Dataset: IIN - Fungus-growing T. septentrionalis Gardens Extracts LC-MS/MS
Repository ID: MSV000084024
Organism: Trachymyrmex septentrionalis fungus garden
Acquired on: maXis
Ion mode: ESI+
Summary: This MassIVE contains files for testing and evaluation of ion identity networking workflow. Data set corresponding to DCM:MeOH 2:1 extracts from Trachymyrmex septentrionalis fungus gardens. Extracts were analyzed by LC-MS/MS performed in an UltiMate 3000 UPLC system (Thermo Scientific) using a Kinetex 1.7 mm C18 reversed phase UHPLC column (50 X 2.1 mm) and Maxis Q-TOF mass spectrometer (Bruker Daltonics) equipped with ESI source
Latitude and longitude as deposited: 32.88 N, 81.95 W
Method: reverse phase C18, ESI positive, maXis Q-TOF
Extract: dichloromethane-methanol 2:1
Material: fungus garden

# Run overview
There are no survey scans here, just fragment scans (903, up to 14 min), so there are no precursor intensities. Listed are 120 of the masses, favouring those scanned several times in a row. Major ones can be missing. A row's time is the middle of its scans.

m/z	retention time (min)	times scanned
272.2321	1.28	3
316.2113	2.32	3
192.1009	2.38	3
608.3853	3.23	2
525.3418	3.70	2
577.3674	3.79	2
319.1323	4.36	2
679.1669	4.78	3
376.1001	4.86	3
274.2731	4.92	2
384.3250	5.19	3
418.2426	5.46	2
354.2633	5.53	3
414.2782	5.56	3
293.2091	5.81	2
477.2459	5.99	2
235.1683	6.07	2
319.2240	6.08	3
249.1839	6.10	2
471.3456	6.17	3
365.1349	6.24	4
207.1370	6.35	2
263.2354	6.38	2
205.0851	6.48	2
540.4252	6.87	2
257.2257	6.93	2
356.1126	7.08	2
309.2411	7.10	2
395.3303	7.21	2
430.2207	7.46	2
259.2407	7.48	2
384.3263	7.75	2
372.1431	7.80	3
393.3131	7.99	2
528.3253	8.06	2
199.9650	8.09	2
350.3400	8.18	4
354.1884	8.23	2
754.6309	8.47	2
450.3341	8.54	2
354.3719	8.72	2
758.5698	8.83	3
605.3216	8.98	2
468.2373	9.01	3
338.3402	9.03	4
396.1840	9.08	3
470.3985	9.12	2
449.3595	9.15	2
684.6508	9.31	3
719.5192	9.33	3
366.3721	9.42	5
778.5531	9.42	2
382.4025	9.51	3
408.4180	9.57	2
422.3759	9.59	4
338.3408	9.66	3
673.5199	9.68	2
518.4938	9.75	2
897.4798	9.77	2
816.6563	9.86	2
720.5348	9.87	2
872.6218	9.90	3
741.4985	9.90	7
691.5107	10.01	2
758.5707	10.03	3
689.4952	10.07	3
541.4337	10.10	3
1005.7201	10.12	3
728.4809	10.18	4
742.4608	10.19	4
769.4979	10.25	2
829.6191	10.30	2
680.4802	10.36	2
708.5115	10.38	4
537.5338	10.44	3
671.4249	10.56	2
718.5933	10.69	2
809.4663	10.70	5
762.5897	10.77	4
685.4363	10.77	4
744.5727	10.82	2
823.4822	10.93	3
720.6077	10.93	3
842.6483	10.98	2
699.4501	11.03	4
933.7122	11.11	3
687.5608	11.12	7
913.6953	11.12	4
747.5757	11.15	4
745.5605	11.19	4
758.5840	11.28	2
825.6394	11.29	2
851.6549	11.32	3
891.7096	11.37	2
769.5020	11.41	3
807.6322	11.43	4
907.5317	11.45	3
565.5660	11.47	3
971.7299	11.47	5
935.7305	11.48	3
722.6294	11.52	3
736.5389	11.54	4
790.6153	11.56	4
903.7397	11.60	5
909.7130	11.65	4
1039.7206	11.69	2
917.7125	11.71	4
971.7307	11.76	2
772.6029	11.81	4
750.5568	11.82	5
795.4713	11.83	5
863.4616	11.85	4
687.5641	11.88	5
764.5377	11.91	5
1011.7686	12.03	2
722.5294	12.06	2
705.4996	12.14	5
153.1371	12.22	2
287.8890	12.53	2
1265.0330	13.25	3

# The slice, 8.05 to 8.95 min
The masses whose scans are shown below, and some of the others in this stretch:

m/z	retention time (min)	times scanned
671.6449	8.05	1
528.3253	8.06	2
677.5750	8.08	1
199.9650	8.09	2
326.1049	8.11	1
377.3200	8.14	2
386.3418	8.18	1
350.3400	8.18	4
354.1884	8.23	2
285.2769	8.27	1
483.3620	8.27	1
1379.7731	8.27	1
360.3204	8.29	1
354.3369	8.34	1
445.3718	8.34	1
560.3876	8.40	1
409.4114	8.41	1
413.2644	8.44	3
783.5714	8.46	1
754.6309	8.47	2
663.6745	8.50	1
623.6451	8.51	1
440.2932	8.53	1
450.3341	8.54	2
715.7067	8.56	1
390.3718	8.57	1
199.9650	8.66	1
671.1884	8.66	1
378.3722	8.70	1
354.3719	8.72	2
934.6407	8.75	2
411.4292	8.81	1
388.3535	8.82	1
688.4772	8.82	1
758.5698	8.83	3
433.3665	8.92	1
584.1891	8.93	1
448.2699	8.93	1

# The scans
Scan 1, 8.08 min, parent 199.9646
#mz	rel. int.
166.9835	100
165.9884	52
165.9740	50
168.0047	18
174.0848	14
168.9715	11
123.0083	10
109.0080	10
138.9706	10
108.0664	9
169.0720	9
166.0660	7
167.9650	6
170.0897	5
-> Ion formula C7H6NS3+; adduct and structure open. This scan alone may not settle the call. Much of the strong signal is not assigned to this ion.

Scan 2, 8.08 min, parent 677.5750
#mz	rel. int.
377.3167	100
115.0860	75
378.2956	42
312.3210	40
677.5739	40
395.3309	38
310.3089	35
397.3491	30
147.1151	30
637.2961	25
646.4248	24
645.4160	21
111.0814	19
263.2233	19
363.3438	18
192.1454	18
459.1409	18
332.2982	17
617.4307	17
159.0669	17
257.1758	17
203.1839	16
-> By mass alone: 115.0860 C5H11N2O+, 111.0814 C7H11O+. No formula scored well. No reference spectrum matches.

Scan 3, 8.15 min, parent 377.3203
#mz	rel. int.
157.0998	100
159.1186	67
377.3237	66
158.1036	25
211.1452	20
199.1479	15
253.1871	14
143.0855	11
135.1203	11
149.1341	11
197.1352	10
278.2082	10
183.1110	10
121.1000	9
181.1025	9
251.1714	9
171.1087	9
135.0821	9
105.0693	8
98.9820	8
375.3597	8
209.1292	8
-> Ion formula probably C28H41+. Another ion of the same compound would help confirm this.

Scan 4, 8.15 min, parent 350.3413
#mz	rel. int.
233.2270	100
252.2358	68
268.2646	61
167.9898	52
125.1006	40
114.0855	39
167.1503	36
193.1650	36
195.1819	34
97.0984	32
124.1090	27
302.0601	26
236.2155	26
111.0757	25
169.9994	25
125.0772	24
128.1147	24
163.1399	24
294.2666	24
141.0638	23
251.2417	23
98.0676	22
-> No formula scored well. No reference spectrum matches.

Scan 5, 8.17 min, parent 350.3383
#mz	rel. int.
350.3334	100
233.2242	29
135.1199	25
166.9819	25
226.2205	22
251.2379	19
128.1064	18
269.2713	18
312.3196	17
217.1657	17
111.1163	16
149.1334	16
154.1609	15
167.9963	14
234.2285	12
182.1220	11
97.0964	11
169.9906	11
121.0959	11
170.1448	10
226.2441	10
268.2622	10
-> By mass alone: 149.1334 C11H17+, 121.0959 C4H13N2O2+, 111.1163 C8H15+. No formula scored well. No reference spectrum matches.

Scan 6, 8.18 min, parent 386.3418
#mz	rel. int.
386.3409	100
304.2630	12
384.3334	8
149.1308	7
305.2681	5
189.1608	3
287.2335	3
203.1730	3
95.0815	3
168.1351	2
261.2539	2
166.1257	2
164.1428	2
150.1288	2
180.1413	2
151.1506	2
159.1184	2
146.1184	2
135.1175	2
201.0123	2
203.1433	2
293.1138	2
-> Ion formula probably C26H44NO+. This scan alone may not settle the call.

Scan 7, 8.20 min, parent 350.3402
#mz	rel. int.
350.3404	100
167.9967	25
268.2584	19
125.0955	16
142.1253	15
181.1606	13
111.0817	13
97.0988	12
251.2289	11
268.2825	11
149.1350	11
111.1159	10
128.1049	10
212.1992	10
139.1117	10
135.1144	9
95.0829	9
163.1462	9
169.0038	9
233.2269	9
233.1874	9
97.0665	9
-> By mass alone: 111.1159 C8H15+, 111.0817 C7H11O+. No formula scored well. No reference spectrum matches.

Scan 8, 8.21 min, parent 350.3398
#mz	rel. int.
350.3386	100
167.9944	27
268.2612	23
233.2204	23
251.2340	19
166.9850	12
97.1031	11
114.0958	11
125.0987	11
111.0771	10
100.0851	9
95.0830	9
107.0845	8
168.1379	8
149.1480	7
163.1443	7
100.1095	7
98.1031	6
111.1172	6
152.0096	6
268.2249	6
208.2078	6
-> By mass alone: 111.1172 C8H15+. No formula scored well. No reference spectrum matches.

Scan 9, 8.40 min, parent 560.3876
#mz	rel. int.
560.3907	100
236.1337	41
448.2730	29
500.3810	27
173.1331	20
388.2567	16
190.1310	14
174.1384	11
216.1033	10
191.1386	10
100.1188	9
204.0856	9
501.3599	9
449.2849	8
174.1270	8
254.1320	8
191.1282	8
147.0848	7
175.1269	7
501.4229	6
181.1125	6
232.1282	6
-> Likely formula C31H55NO6 ([M+Na]+, ion C31H55NNaO6+). This scan alone may not settle the call. Confidence 0.71.
Annotated peaks:
173.1331 = C13H17+
174.1270 = C12H16N+
191.1282 = C9H19O4+
216.1033 = C13H14NO2+
449.2849 = C24H42NaO6+
501.3599 = C31H49O5+
560.3907 = C31H55NNaO6+ (precursor)

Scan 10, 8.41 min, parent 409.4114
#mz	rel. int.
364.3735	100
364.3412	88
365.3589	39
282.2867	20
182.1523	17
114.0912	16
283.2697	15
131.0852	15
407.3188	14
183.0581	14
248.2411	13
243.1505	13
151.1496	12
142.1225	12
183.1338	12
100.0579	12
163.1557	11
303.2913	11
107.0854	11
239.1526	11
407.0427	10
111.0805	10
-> By mass alone: 163.1557 C6H19N4O+, 131.0852 C10H11+, 107.0854 C8H11+. No formula scored well. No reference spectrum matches.

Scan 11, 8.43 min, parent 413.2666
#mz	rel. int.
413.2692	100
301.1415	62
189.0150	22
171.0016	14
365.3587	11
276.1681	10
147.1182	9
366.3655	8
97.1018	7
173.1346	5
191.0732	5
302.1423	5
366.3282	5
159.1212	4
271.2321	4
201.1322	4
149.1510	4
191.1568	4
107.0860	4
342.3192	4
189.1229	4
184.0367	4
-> Tentatively Diisooctyl phthalate, CC(C)CCCCCOC(=O)c1ccccc1C(=O)OCCCCCC(C)C or a related isomer (C24H38O4, [M+Na]+). Confidence 0.52.
Annotated peaks:
97.1018 = C7H13+
107.0860 = C8H11+
189.0150 = C8H6NaO4+
301.1415 = C16H22NaO4+
413.2692 = C24H38NaO4+ (precursor)

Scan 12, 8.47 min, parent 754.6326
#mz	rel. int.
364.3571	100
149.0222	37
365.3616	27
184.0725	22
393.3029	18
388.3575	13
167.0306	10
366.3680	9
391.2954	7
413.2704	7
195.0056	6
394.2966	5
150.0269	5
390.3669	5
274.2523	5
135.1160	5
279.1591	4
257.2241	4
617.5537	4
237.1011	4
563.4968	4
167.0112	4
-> Ion formula probably C48H84NO5+. The call may need more than this one scan. Confidence 0.56.
Annotated peaks:
135.1160 = C10H15+
149.0222 = C8H5O3+
257.2241 = C19H29+
274.2523 = C19H32N+
279.1591 = C16H23O4+
364.3571 = C24H46NO+
388.3575 = C26H46NO+
394.2966 = C23H40NO4+
413.2704 = C26H37O4+
617.5537 = C40H73O4+

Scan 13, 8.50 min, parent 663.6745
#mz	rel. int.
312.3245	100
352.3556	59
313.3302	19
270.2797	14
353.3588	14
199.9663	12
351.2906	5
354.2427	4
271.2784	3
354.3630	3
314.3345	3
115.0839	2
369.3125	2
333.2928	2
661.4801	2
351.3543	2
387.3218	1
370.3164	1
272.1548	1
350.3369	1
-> Ion formula probably C43H87N2O2+. Confidence 0.72.
Annotated peaks:
270.2797 = C17H36NO+
312.3245 = C20H42NO+
352.3556 = C23H46NO+

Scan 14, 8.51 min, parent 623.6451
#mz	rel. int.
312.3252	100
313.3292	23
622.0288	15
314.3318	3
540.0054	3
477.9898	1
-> Ion formula probably C40H83N2O2+. Confidence 0.79.
Annotated peaks:
312.3252 = C20H42NO+

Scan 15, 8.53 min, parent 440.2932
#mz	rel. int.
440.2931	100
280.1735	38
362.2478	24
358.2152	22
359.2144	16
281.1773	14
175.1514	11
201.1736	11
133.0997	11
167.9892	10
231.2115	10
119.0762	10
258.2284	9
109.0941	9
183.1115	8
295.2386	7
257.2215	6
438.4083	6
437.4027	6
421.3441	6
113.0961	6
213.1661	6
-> Precursor loses C6H6 to 362.2478. Ranked ion formulas (unconfirmed): C23H42N3O3S+ 0.10. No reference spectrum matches.

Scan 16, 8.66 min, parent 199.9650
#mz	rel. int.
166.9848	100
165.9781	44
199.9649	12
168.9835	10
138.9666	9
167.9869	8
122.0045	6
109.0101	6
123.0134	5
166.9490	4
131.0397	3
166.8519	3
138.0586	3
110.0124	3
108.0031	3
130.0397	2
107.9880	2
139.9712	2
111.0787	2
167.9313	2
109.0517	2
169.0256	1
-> Likely formula C7H5NS3 ([M+H]+, ion C7H6NS3+). Confidence 0.97.
Structure candidates for C7H5NS3 [M+H]+, most likely first:
0.30 2-(disulfanyl)-1,3-benzothiazole, SSc1nc2ccccc2s1
0.70 other
Annotated peaks:
109.0101 = C6H5S+ loss of CHNS2
122.0045 = C6H4NS+ loss of CH2S2
165.9781 = C7H4NS2+ loss of H2S
199.9649 = C7H6NS3+ (precursor)

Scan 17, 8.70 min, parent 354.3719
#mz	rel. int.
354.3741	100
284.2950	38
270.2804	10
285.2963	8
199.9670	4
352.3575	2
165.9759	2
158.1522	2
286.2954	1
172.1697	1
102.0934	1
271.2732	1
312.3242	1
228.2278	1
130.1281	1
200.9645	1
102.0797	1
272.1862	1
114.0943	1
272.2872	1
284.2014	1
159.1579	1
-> Ranked ion formulas (unconfirmed): C23H48NO+ 0.68. If right, neutral C23H47NO, [M+H]+. Assuming C23H48NO+: fragment formulas: 284.2950 C18H38NO+, 270.2804 C17H36NO+. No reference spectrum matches.

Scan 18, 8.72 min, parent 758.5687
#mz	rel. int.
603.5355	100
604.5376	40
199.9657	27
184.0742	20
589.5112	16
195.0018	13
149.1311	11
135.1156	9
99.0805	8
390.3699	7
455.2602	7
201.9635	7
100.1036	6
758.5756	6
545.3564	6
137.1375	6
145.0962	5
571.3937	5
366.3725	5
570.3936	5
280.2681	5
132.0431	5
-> Ion formula probably C42H81NO8P+.
Annotated peaks:
99.0805 = C6H11O+
132.0431 = C8H6NO+
135.1156 = C10H15+
149.1311 = C11H17+
366.3725 = C24H48NO+
390.3699 = C26H48NO+
545.3564 = C29H54O7P+
570.3936 = C31H57NO6P+
603.5355 = C39H71O4+
758.5756 = C42H81NO8P+ (precursor)

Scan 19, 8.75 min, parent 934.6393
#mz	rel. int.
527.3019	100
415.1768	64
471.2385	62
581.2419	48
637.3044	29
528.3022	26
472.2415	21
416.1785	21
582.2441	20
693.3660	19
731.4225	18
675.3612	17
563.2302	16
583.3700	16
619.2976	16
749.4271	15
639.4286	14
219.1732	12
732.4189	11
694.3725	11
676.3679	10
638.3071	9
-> Tentatively CC(C)(C)c1cc(CCC(=O)OCC(CO)(COC(=O)CCc2cc(C(C)(C)C)c(O)c(C(C)(C)C)c2)COC(=O)CCc2cc(C(C)(C)C)c(O)c(C(C)(C)C)c2)cc(C(C)(C)C)c1O (C56H84O10, [M+NH4]+). Confidence 0.64.
Structure candidates for C56H84O10 [M+NH4]+, most likely first:
0.64 CC(C)(C)c1cc(CCC(=O)OCC(CO)(COC(=O)CCc2cc(C(C)(C)C)c(O)c(C(C)(C)C)c2)COC(=O)CCc2cc(C(C)(C)C)c(O)c(C(C)(C)C)c2)cc(C(C)(C)C)c1O
0.36 other
Annotated peaks:
219.1732 = C15H23O+
415.1768 = C23H27O7+
471.2385 = C27H35O7+
527.3019 = C31H43O7+
581.2419 = C32H37O10+
637.3044 = C36H45O10+
639.4286 = C39H59O7+
693.3660 = C40H53O10+
749.4271 = C44H61O10+

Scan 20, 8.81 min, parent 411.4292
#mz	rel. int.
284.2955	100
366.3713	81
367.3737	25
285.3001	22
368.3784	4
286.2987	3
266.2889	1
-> Likely formula C26H54N2O ([M+H]+, ion C26H55N2O+). Confidence 0.86.
Annotated peaks:
284.2955 = C18H38NO+
366.3713 = C24H48NO+ loss of C2H7N

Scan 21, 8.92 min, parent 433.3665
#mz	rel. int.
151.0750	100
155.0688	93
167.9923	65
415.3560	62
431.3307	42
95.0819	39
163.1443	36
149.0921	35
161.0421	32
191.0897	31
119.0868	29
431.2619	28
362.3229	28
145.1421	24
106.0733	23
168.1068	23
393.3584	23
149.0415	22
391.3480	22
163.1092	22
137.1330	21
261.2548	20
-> Ion formula probably C28H49O3+. Much of the strong signal is not assigned to this ion.

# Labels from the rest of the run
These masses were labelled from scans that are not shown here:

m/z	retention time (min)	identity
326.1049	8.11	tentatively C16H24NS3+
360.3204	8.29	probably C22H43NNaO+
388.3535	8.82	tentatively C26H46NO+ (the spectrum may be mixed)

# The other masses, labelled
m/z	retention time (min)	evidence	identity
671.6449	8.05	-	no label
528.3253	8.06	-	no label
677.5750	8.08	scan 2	no label
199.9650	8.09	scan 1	probably C7H6NS3+ (the spectrum may be mixed)
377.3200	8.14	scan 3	tentatively C28H41+
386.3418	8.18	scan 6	tentatively C26H44NO+
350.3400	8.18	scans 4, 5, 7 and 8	no label
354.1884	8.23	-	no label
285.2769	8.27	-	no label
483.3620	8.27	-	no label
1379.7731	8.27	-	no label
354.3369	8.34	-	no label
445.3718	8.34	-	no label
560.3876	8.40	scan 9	probably C31H55NO6 [M+Na]+
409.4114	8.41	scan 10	no label
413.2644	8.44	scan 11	tentatively Diisooctyl phthalate or an isomer, C24H38O4 [M+Na]+, usually a lab contaminant
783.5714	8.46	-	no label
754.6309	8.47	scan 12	tentatively C48H84NO5+
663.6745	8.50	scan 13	tentatively C43H87N2O2+
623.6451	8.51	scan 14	tentatively C40H83N2O2+
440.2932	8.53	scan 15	no label
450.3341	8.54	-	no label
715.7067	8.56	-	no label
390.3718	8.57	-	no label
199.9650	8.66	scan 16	probably C7H5NS3 [M+H]+
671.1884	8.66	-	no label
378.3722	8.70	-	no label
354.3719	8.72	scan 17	no label
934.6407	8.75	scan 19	tentatively CC(C)(C)c1cc(CCC(=O)OCC(CO)(COC(=O)CCc2cc(C(C)(C)C)c(O)c(C(C)(C)C)c2)COC(=O)CCc2cc(C(C)(C)C)c(O)c(C(C)(C)C)c2)cc(C(C)(C)C)c1O, C56H84O10 [M+NH4]+, usually a lab contaminant
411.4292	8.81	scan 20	probably C26H54N2O [M+H]+
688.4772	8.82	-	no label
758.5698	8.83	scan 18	tentatively C42H81NO8P+
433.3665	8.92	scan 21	tentatively C28H49O3+ (the spectrum may be mixed)
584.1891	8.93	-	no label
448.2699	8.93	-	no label